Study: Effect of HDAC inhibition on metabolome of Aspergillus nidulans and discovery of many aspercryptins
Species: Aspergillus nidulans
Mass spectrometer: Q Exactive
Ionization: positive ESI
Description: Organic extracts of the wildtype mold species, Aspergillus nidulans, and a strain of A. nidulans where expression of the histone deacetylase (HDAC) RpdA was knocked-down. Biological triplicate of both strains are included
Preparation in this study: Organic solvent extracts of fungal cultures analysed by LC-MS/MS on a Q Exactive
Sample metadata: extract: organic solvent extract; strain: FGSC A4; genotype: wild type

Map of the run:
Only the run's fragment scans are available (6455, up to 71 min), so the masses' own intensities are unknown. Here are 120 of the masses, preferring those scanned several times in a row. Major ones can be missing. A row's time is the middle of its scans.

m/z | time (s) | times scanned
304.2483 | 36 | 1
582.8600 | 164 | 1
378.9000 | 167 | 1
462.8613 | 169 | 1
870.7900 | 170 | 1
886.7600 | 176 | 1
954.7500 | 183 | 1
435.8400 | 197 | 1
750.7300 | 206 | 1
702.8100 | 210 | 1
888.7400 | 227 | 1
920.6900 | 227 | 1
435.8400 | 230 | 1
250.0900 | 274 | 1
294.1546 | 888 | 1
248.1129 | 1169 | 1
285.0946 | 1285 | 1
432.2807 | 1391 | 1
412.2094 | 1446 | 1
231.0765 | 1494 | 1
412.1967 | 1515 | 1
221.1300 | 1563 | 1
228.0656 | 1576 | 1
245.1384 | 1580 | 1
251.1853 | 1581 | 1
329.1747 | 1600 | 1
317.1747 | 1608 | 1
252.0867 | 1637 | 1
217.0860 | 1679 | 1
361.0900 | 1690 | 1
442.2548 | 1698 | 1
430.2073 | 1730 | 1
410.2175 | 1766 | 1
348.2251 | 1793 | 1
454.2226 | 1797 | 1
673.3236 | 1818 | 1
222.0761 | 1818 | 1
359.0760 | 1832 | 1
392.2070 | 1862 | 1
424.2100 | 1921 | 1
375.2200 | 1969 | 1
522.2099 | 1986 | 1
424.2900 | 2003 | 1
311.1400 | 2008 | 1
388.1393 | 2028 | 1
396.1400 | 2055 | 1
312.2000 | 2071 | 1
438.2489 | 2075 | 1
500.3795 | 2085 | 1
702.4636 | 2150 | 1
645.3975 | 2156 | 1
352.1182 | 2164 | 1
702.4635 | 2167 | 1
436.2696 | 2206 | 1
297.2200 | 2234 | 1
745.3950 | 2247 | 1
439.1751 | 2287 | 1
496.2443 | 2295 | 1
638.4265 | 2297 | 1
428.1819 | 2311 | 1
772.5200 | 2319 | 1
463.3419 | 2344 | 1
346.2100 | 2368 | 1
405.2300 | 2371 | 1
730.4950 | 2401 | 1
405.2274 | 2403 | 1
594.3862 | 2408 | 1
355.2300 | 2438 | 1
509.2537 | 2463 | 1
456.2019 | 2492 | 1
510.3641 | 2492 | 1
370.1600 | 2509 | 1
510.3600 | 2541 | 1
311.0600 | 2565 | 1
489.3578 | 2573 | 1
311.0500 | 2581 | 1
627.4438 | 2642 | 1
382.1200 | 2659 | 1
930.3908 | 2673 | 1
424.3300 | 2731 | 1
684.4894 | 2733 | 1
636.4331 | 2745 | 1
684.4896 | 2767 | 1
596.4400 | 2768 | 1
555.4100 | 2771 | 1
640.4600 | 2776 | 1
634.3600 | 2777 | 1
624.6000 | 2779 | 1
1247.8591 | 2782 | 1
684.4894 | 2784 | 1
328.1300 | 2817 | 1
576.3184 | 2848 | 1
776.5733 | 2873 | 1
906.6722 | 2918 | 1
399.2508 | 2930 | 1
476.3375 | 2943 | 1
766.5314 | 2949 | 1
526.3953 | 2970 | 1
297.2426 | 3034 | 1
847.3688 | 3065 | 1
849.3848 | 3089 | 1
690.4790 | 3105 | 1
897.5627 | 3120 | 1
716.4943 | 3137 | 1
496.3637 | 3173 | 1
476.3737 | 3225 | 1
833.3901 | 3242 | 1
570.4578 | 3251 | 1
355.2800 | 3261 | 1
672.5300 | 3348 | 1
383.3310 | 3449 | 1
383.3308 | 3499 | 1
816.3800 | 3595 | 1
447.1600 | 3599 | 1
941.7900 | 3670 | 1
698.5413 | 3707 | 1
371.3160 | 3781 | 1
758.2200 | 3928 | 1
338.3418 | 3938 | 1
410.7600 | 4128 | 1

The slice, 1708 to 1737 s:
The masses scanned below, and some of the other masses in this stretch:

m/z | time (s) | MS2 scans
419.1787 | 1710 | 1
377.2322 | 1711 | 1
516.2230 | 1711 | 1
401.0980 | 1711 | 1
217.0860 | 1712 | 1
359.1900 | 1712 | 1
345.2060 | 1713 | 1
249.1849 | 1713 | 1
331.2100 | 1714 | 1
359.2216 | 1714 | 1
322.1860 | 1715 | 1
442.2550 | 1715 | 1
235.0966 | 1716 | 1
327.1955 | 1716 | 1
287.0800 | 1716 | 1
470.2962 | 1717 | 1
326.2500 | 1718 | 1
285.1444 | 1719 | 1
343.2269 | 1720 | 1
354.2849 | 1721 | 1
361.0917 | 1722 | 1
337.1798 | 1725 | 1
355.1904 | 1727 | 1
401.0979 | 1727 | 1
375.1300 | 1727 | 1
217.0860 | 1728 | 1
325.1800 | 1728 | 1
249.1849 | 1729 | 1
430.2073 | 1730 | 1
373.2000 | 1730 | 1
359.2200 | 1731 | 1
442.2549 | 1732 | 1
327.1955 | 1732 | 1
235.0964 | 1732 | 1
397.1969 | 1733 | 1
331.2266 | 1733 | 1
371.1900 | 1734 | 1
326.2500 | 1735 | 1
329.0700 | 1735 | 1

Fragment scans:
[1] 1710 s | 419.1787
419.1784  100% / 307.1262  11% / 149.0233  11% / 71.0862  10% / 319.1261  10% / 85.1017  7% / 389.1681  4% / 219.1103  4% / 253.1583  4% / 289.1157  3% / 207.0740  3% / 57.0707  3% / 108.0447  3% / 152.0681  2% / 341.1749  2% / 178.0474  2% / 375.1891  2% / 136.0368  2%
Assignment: Mass differences fit CH2O to 389.1681, CO2 to 375.1891. Small ions: 108.0447 C6H6NO+, 85.1017 C6H13+, 71.0862 C5H11+, 57.0707 C4H9+. Ranked ion formulas (unconfirmed): C19H28N2NaO7+, score 0.26.

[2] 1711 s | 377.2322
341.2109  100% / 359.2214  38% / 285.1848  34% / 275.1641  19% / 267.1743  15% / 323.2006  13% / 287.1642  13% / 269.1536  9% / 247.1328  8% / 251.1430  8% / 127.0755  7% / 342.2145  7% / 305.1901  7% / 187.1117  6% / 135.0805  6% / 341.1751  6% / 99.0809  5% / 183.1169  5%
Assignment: The ion is C22H33O5+. Estimated probability 1.00.
Peak assignments:
99.0809 C6H11O+
127.0755 C7H11O2+
135.0805 C9H11O+
183.1169 C14H15+ (C8H18O5 lost)
187.1117 C13H15O+ (C9H18O4 lost)
247.1328 C15H19O3+ (C7H14O2 lost)
267.1743 C19H23O+
275.1641 C17H23O3+ (C5H10O2 lost)
285.1848 C19H25O2+ (C3H8O3 lost)
287.1642 C18H23O3+ (C4H10O2 lost)
305.1901 C22H25O+
323.2006 C22H27O2+ (3 H2O lost)
341.2109 C22H29O3+ (2 H2O lost)
359.2214 C22H31O4+ (H2O lost)

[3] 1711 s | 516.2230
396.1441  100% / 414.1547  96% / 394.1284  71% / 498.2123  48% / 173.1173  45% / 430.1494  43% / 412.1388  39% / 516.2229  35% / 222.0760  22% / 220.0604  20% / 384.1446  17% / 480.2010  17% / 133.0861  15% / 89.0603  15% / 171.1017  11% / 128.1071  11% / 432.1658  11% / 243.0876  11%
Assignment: Ion C27H34NO9+, likely [M+H]+ of C27H33NO9; structure open. Estimated probability 0.85.
Peak assignments:
89.0603 C4H9O2+
128.1071 C7H14NO+
133.0861 C6H13O3+
171.1017 C9H15O3+
173.1173 C9H17O3+
220.0604 C11H10NO4+
222.0760 C11H12NO4+
243.0876 C11H15O6+
384.1446 C21H22NO6+ (C6H12O3 lost)
394.1284 C19H22O9+•
396.1441 C22H22NO6+ (C5H12O3 lost)
412.1388 C22H22NO7+ (C5H12O2 lost)
414.1547 C22H24NO7+ (C5H10O2 lost)
430.1494 C22H24NO8+ (C5H10O lost)
432.1658 C22H26NO8+ (C5H8O lost)
480.2010 C27H30NO7+ (2 H2O lost)
498.2123 C27H32NO8+ (H2O lost)
516.2229 C27H34NO9+ (precursor)

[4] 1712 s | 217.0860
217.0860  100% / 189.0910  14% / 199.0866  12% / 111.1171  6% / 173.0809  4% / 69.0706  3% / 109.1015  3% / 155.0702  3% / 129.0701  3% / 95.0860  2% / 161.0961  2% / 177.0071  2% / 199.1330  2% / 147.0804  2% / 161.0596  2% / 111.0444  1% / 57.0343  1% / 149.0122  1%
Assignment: The ion is C13H13O3+. This ion alone may not settle the call.

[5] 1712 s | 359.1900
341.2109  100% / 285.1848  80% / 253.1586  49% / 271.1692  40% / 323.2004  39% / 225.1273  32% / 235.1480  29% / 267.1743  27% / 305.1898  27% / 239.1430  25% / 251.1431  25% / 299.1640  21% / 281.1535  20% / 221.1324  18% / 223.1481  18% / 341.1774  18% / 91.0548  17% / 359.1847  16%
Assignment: Small ions: 91.0548 C7H7+. Possible markers: 91.0548 (benzyl or tropylium).

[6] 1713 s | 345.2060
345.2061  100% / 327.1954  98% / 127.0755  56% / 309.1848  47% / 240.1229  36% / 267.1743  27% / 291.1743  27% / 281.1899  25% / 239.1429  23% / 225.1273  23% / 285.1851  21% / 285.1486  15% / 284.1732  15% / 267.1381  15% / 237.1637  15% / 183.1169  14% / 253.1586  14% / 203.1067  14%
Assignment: The ion is C21H29O4+. Estimated probability 1.00.
Peak assignments:
127.0755 C7H11O2+
183.1169 C14H15+ (C7H14O4 lost)
203.1067 C13H15O2+ (C8H14O2 lost)
225.1273 C16H17O+ (C5H12O3 lost)
237.1637 C18H21+ (C3H8O4 lost)
239.1429 C17H19O+ (C4H10O3 lost)
253.1586 C18H21O+ (C3H8O3 lost)
267.1381 C18H19O2+
267.1743 C19H23O+ (C2H6O3 lost)
281.1899 C20H25O+ (CH2O2 + H2O lost)
285.1486 C18H21O3+ (C3H8O lost)
285.1851 C19H25O2+ (C2H4O2 lost)
291.1743 C21H23O+ (3 H2O lost)
309.1848 C21H25O2+ (2 H2O lost)
327.1954 C21H27O3+ (H2O lost)
345.2061 C21H29O4+ (precursor)

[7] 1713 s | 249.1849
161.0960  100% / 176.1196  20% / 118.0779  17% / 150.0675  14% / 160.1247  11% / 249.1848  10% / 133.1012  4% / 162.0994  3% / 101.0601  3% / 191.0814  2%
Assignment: The ion is C16H25O2+. Estimated probability 0.98.
Peak assignments:
118.0779 C9H10+•
150.0675 C9H10O2+•
160.1247 C12H16+•
161.0960 C11H13O+ (C5H12O lost)
176.1196 C12H16O+•
249.1848 C16H25O2+ (precursor)

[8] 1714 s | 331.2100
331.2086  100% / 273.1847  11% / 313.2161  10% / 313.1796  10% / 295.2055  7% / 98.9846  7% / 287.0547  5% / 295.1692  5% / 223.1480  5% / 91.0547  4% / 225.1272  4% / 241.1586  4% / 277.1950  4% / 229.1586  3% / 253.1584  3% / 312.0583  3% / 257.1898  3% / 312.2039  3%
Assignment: Small ions: 91.0547 C7H7+. Possible markers: 91.0547 (benzyl or tropylium).

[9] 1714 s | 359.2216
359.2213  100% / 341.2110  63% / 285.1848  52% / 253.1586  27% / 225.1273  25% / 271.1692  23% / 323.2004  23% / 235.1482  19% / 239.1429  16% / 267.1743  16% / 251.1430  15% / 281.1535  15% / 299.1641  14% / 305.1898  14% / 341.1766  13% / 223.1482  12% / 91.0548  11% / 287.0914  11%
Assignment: The ion is C22H31O4+. Estimated probability 1.00.
Peak assignments:
91.0548 C7H7+
223.1482 C17H19+ (C5H12O4 lost)
225.1273 C16H17O+ (C6H14O3 lost)
239.1429 C17H19O+ (C5H12O3 lost)
253.1586 C18H21O+ (C4H10O3 lost)
267.1743 C19H23O+ (C3H8O3 lost)
271.1692 C18H23O2+ (C4H8O2 lost)
281.1535 C19H21O2+
285.1848 C19H25O2+ (C3H6O2 lost)
299.1641 C19H23O3+ (C3H8O lost)
305.1898 C22H25O+ (3 H2O lost)
323.2004 C22H27O2+ (2 H2O lost)
341.2110 C22H29O3+ (H2O lost)
359.2213 C22H31O4+ (precursor)

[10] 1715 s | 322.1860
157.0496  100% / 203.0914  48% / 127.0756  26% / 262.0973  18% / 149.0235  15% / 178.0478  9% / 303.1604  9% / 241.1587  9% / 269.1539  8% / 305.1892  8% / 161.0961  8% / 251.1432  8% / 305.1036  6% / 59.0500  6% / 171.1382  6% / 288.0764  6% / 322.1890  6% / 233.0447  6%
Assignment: Ion C14H28NO7+, likely [M+NH4]+ of C14H24O7; structure open. Estimated probability 0.77.
Peak assignments:
59.0500 C3H7O+
127.0756 C7H11O2+ (C7H17NO5 lost)
149.0235 C8H5O3+
157.0496 C7H9O4+
161.0961 C11H13O+
171.1382 C10H19O2+ (C4H9NO5 lost)
203.0914 C9H15O5+ (C5H13NO2 lost)
322.1890 C14H28NO7+ (precursor)

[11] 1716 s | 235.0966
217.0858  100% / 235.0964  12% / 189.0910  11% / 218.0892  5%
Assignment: Ion C13H15O4+, likely [M+H]+ of C13H14O4; structure open. Estimated probability 0.97.
Peak assignments:
189.0910 C12H13O2+ (CH2O2 lost)
217.0858 C13H13O3+ (H2O lost)
235.0964 C13H15O4+ (precursor)

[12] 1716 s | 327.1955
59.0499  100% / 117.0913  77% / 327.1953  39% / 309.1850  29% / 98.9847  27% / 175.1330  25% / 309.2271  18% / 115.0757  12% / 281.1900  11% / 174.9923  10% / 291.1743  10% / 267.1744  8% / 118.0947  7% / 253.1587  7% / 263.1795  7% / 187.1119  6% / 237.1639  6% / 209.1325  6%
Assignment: The ion is C21H27O3+. Estimated probability 1.00.
Peak assignments:
59.0499 C3H7O+
115.0757 C6H11O2+
117.0913 C6H13O2+
175.1330 C9H19O3+ (C12H8 lost)
187.1119 C13H15O+ (C8H12O2 lost)
209.1325 C16H17+ (C5H10O3 lost)
237.1639 C18H21+ (C3H6O3 lost)
253.1587 C18H21O+ (C3H6O2 lost)
263.1795 C20H23+ (CH2O2 + H2O lost)
267.1744 C19H23O+ (C2H4O2 lost)
281.1900 C20H25O+ (CH2O2 lost)
291.1743 C21H23O+ (2 H2O lost)
309.1850 C21H25O2+ (H2O lost)
327.1953 C21H27O3+ (precursor)

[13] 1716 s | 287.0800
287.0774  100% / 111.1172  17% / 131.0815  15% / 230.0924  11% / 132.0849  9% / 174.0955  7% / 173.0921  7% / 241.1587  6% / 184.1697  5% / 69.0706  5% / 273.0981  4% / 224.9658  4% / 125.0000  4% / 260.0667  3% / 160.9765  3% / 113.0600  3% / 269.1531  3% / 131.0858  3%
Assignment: Small ions: 173.0921 C7H13N2O3+, 131.0858 C10H11+, 131.0815 C5H11N2O2+, 113.0600 C6H9O2+, 111.1172 C8H15+, 69.0706 C5H9+.

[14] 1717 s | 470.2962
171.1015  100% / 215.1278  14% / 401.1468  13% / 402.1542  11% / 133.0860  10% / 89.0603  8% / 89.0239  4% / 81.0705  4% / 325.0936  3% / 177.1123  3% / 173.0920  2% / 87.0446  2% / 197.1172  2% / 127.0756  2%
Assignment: Ion C21H44NO10+, likely [M+NH4]+ of C21H40O10; structure open. Estimated probability 0.94.
Peak assignments:
89.0603 C4H9O2+
133.0860 C6H13O3+
171.1015 C9H15O3+
215.1278 C11H19O4+

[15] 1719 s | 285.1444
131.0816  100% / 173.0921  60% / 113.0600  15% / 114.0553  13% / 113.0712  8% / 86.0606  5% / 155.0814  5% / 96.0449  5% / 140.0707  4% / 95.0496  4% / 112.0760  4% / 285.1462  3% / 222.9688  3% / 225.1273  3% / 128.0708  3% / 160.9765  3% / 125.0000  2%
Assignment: Ion formula probably C13H21N2O5+. Estimated probability 0.73.
Peak assignments:
86.0606 C4H8NO+ (C9H13NO4 lost)
96.0449 C5H6NO+ (C8H15NO4 lost)
113.0600 C6H9O2+ (C7H12N2O3 lost)
113.0712 C5H9N2O+ (C8H12O4 lost)
114.0553 C5H8NO2+ (C8H13NO3 lost)
131.0816 C5H11N2O2+ (C8H10O3 lost)
155.0814 C7H11N2O2+ (C6H10O3 lost)
173.0921 C7H13N2O3+ (C6H8O2 lost)
285.1462 C13H21N2O5+ (precursor)
Ranked candidates for C13H22N2O6 [M+H-H2O]+:
0.13 CC(=O)NC(CCCN(O)C(=O)C=C(C)CCO)C(=O)O
0.87 none of these

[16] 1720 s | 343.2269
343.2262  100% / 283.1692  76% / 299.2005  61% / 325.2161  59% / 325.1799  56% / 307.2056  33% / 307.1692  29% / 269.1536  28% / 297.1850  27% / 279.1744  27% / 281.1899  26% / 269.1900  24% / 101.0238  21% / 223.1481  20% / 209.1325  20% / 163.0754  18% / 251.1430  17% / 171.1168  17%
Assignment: The ion is C22H31O3+. Estimated probability 1.00.
Peak assignments:
101.0238 C4H5O3+
163.0754 C10H11O2+ (C12H20O lost)
171.1168 C13H15+ (C9H16O3 lost)
209.1325 C16H17+ (C6H14O3 lost)
223.1481 C17H19+ (C5H12O3 lost)
269.1536 C18H21O2+ (C4H10O lost)
269.1900 C19H25O+ (C3H6O2 lost)
279.1744 C20H23O+
281.1899 C20H25O+ (C2H6O2 lost)
283.1692 C19H23O2+ (C3H8O lost)
297.1850 C20H25O2+ (C2H6O lost)
299.2005 C20H27O2+ (C2H4O lost)
307.2056 C22H27O+ (2 H2O lost)
325.2161 C22H29O2+ (H2O lost)
343.2262 C22H31O3+ (precursor)

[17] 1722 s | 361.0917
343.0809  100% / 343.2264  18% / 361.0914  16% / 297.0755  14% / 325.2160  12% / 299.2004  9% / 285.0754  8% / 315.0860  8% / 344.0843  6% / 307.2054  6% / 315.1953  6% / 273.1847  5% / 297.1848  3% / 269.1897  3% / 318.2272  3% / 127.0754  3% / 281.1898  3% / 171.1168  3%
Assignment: Ion C18H17O8+, likely [M+H]+ of C18H16O8; structure open. Estimated probability 0.95.
Peak assignments:
285.0754 C16H13O5+ (C2H4O3 lost)
297.0755 C17H13O5+ (CH2O2 + H2O lost)
315.0860 C17H15O6+ (CH2O2 lost)
343.0809 C18H15O7+ (H2O lost)
361.0914 C18H17O8+ (precursor)
Ranked candidates for C18H16O8 [M+H]+:
0.13 versiconol, O=C1c2cc(O)cc(O)c2C(=O)c2c1cc(O)c(C(CO)CCO)c2O
0.08 Cc1cc(O)c(C=O)c2c1COc1c(CO)c(O)c3c(c1O2)C(O)OC3
0.79 none of these

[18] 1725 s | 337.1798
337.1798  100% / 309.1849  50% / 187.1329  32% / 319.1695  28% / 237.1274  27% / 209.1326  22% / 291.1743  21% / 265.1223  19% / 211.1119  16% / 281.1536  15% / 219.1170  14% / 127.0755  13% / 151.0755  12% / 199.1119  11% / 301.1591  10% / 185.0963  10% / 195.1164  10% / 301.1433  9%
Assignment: The ion is C22H25O3+. Estimated probability 0.99.
Peak assignments:
127.0755 C7H11O2+
151.0755 C9H11O2+ (C13H14O lost)
185.0963 C13H13O+ (C9H12O2 lost)
187.1329 C10H19O3+ (C12H6 lost)
195.1164 C15H15+ (C7H10O3 lost)
199.1119 C14H15O+ (C8H10O2 lost)
209.1326 C16H17+ (C6H8O3 lost)
211.1119 C15H15O+ (C7H10O2 lost)
219.1170 C17H15+ (C5H10O3 lost)
237.1274 C17H17O+ (C5H8O2 lost)
265.1223 C18H17O2+ (C4H8O lost)
281.1536 C19H21O2+ (C3H4O lost)
291.1743 C21H23O+ (CH2O2 lost)
301.1591 C22H21O+ (2 H2O lost)
309.1849 C21H25O2+ (CO lost)
319.1695 C22H23O2+ (H2O lost)
337.1798 C22H25O3+ (precursor)

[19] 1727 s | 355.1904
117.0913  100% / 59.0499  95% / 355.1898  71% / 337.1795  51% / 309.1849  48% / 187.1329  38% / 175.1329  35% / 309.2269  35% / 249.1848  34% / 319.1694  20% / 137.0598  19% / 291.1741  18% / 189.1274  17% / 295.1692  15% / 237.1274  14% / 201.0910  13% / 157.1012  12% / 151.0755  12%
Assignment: The ion is C22H27O4+. Estimated probability 1.00.
Peak assignments:
59.0499 C3H7O+
117.0913 C6H13O2+
137.0598 C8H9O2+
151.0755 C9H11O2+
157.1012 C12H13+ (C10H14O4 lost)
175.1329 C9H19O3+ (C13H8O lost)
187.1329 C10H19O3+ (C12H8O lost)
189.1274 C13H17O+ (C9H10O3 lost)
201.0910 C13H13O2+ (C9H14O2 lost)
237.1274 C17H17O+ (C5H10O3 lost)
291.1741 C21H23O+ (CH2O2 + H2O lost)
295.1692 C20H23O2+ (C2H4O2 lost)
309.1849 C21H25O2+ (CH2O2 lost)
319.1694 C22H23O2+ (2 H2O lost)
337.1795 C22H25O3+ (H2O lost)
355.1898 C22H27O4+ (precursor)

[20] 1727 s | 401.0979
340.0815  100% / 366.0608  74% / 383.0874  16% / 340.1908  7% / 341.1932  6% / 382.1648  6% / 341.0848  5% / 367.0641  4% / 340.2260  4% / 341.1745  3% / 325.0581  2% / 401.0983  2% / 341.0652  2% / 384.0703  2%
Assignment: Mass differences fit H2O to 383.0874, H2O + NH3 to 366.0608. Ranked ion formulas (unconfirmed): C19H17N2O8+, score 0.90. The first would be C19H16N2O8 as [M+H]+. Under C19H17N2O8+: fragment formulas: 383.0874 C19H15N2O7+, 366.0608 C19H12NO7+, 340.0815 C18H14NO6+.

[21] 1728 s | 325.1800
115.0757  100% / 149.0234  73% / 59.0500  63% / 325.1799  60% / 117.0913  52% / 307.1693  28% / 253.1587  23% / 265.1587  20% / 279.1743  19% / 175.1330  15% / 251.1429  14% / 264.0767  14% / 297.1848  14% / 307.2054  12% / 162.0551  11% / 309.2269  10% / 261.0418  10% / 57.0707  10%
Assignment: The ion is C21H25O3+. Estimated probability 0.99.
Peak assignments:
57.0707 C4H9+
59.0500 C3H7O+
115.0757 C6H11O2+
117.0913 C6H13O2+
149.0234 C8H5O3+ (C13H20 lost)
175.1330 C9H19O3+ (C12H6 lost)
251.1429 C18H19O+ (C3H6O2 lost)
253.1587 C18H21O+ (C3H4O2 lost)
265.1587 C19H21O+ (C2H4O2 lost)
279.1743 C20H23O+ (CH2O2 lost)
297.1848 C20H25O2+ (CO lost)
307.1693 C21H23O2+ (H2O lost)
325.1799 C21H25O3+ (precursor)

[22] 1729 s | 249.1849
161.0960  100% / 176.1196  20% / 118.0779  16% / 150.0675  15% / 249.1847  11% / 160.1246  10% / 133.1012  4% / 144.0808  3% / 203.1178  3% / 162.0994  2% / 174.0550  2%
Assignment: The ion is C16H25O2+. Estimated probability 0.98.
Peak assignments:
118.0779 C9H10+•
150.0675 C9H10O2+•
160.1246 C12H16+•
161.0960 C11H13O+ (C5H12O lost)
176.1196 C12H16O+•
249.1847 C16H25O2+ (precursor)

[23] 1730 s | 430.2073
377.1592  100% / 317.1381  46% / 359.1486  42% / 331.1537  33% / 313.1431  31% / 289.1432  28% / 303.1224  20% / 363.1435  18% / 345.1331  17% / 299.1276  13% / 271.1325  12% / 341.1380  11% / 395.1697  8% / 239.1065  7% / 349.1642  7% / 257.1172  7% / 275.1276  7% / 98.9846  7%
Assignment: Ion C20H32NO9+, likely [M+NH4]+ of C20H28O9; structure open. Estimated probability 0.99.
Peak assignments:
271.1325 C17H19O3+
289.1432 C17H21O4+
299.1276 C18H19O4+
303.1224 C17H19O5+
313.1431 C19H21O4+
317.1381 C18H21O5+
331.1537 C19H23O5+
341.1380 C20H21O5+
345.1331 C19H21O6+
349.1642 C19H25O6+
359.1486 C20H23O6+
363.1435 C19H23O7+
377.1592 C20H25O7+ (2 H2O + NH3 lost)
395.1697 C20H27O8+ (H2O + NH3 lost)

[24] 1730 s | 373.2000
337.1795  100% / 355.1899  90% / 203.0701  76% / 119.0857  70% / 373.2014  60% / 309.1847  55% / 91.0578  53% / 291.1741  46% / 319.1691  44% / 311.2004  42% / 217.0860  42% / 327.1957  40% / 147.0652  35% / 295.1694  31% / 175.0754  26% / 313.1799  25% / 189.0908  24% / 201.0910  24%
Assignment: Ion formula probably C22H29O5+. This ion alone may not settle the call. Estimated probability 0.64.
Peak assignments:
119.0857 C9H11+
147.0652 C6H11O4+
175.0754 C11H11O2+ (C11H18O3 lost)
189.0908 C12H13O2+ (C10H16O3 lost)
201.0910 C13H13O2+ (C9H16O3 lost)
203.0701 C12H11O3+ (C10H18O2 lost)
217.0860 C13H13O3+ (C9H16O2 lost)
291.1741 C21H23O+
295.1694 C20H23O2+ (C2H6O3 lost)
309.1847 C21H25O2+ (CH2O2 + H2O lost)
311.2004 C21H27O2+ (CH2O3 lost)
313.1799 C20H25O3+ (C2H4O2 lost)
319.1691 C22H23O2+ (3 H2O lost)
327.1957 C21H27O3+ (CH2O2 lost)
337.1795 C22H25O3+ (2 H2O lost)
355.1899 C22H27O4+ (H2O lost)
373.2014 C22H29O5+ (precursor)

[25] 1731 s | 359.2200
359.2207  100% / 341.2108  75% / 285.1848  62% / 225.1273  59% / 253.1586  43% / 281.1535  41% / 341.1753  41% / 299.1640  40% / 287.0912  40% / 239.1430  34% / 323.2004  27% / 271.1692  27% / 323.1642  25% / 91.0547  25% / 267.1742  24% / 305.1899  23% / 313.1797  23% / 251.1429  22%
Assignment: Ion formula probably C20H32NaO4+. Estimated probability 0.69.
Peak assignments:
91.0547 C7H7+
239.1430 C17H19O+
253.1586 C18H21O+
267.1742 C19H23O+
271.1692 C18H23O2+
299.1640 C17H24NaO3+ (C3H8O lost)
313.1797 C18H26NaO3+ (C2H6O lost)
341.2108 C20H30NaO3+ (H2O lost)
359.2207 C20H32NaO4+ (precursor)

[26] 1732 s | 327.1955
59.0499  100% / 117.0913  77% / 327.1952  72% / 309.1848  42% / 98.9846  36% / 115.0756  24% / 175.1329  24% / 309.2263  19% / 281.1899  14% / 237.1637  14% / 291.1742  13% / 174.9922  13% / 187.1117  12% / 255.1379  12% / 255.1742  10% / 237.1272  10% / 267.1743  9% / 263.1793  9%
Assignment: The ion is C21H27O3+. Estimated probability 1.00.
Peak assignments:
59.0499 C3H7O+
115.0756 C6H11O2+
117.0913 C6H13O2+
175.1329 C9H19O3+ (C12H8 lost)
187.1117 C13H15O+ (C8H12O2 lost)
237.1272 C17H17O+ (C4H10O2 lost)
237.1637 C18H21+ (C3H6O3 lost)
255.1379 C17H19O2+ (C4H8O lost)
255.1742 C18H23O+ (C3H4O2 lost)
263.1793 C20H23+ (CH2O2 + H2O lost)
267.1743 C19H23O+ (C2H4O2 lost)
281.1899 C20H25O+ (CH2O2 lost)
291.1742 C21H23O+ (2 H2O lost)
309.1848 C21H25O2+ (H2O lost)
327.1952 C21H27O3+ (precursor)

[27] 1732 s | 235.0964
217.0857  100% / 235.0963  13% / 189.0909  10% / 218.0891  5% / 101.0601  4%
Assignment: Ion C13H15O4+, likely [M+H]+ of C13H14O4; structure open. Estimated probability 0.97.
Peak assignments:
189.0909 C12H13O2+ (CH2O2 lost)
217.0857 C13H13O3+ (H2O lost)
235.0963 C13H15O4+ (precursor)

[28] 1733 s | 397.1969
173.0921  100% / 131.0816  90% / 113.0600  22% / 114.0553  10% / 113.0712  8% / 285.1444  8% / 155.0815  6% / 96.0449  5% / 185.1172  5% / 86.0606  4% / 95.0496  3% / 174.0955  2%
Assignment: Ranked ion formulas (unconfirmed): C19H29N2O7+, score 0.70. Under C19H29N2O7+: peaks explained: 285.1444 C13H21N2O5+, 185.1172 C10H17O3+, 173.0921 C7H13N2O3+, 155.0815 C7H11N2O2+, 131.0816 C5H11N2O2+, 114.0553 C5H8NO2+, 113.0712 C5H9N2O+, 113.0600 C6H9O2+, 96.0449 C5H6NO+.

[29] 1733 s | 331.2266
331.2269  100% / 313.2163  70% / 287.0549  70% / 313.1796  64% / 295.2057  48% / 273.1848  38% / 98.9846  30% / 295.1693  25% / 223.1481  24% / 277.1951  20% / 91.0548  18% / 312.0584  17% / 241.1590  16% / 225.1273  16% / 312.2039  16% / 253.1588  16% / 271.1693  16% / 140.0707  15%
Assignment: The ion is C21H31O3+. Estimated probability 0.99.
Peak assignments:
91.0548 C7H7+
241.1590 C17H21O+ (C4H10O2 lost)
253.1588 C18H21O+
271.1693 C18H23O2+ (C3H8O lost)
273.1848 C18H25O2+ (C3H6O lost)
277.1951 C21H25+ (3 H2O lost)
295.2057 C21H27O+ (2 H2O lost)
313.2163 C21H29O2+ (H2O lost)
331.2269 C21H31O3+ (precursor)
Ranked candidates:
0.25 Alfadolone, CC12CC(=O)C3C(CCC4CC(O)CCC43C)C1CCC2C(=O)CO as [M+H-H2O]+
0.17 CC(=O)C1(O)CCC2C3CCC4CC(O)CCC4(C)C3C(=O)CC21C as [M+H-H2O]+
0.08 CC1CC2(C)C(=CC1=O)CCC1C3CCC(C)(O)C3(C)CC3OC312 as [M+H]+
0.50 none of these

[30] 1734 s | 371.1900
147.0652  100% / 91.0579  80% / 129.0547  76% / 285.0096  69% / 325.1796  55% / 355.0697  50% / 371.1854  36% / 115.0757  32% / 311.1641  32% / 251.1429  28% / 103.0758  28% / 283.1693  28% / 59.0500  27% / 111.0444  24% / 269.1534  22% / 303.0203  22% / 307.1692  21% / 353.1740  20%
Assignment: Reads as metal adduct ion. Estimated probability 0.96.

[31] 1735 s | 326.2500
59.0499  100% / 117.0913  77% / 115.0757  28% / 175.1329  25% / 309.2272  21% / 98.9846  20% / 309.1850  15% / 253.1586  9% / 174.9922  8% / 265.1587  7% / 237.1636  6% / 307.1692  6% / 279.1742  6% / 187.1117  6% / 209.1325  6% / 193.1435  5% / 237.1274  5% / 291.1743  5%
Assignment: Small ions: 117.0913 C6H13O2+, 115.0757 C6H11O2+, 59.0499 C3H7O+.

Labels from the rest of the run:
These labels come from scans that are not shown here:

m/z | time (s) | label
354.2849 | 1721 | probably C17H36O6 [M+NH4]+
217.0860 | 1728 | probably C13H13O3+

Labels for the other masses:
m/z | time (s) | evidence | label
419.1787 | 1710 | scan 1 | no label
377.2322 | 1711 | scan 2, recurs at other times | C22H33O5+ (perhaps background, or a peak's tail)
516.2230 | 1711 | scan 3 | probably C27H33NO9 [M+H]+
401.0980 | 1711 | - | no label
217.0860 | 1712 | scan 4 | probably C13H13O3+
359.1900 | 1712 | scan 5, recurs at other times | no label (perhaps background, or a peak's tail)
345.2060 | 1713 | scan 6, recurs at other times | C21H29O4+ (perhaps background, or a peak's tail)
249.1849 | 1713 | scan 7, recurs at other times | C16H25O2+ (perhaps background, or a peak's tail)
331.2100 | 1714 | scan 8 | no label
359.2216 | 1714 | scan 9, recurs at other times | C22H31O4+ (perhaps background, or a peak's tail)
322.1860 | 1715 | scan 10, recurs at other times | probably C14H24O7 [M+NH4]+ (perhaps background, or a peak's tail)
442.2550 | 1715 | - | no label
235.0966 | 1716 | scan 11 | probably C13H14O4 [M+H]+
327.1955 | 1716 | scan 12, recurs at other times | C21H27O3+ (perhaps background, or a peak's tail)
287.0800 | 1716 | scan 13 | no label
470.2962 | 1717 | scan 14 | probably C21H40O10 [M+NH4]+
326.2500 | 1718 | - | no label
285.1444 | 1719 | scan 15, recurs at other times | tentatively C13H21N2O5+ (perhaps background, or a peak's tail)
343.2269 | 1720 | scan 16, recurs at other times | C22H31O3+ (perhaps background, or a peak's tail)
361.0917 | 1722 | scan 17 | probably C18H16O8 [M+H]+
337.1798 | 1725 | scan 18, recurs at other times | C22H25O3+ (perhaps background, or a peak's tail)
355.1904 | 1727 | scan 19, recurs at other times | C22H27O4+ (perhaps background, or a peak's tail)
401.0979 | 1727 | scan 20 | no label
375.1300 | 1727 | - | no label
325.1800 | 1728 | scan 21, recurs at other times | C21H25O3+ (perhaps background, or a peak's tail)
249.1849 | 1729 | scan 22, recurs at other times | C16H25O2+ (perhaps background, or a peak's tail)
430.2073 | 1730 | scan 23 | probably C20H28O9 [M+NH4]+
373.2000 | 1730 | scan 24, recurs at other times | tentatively C22H29O5+ (perhaps background, or a peak's tail)
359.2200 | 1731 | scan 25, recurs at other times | tentatively C20H32NaO4+ (perhaps background, or a peak's tail)
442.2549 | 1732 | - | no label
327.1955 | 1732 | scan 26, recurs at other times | C21H27O3+ (perhaps background, or a peak's tail)
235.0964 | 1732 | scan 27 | probably C13H14O4 [M+H]+
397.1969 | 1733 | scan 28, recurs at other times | no label (perhaps background, or a peak's tail)
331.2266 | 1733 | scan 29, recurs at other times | C21H31O3+ (perhaps background, or a peak's tail)
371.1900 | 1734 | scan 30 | probably a metal adduct ion
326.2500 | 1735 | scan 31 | no label
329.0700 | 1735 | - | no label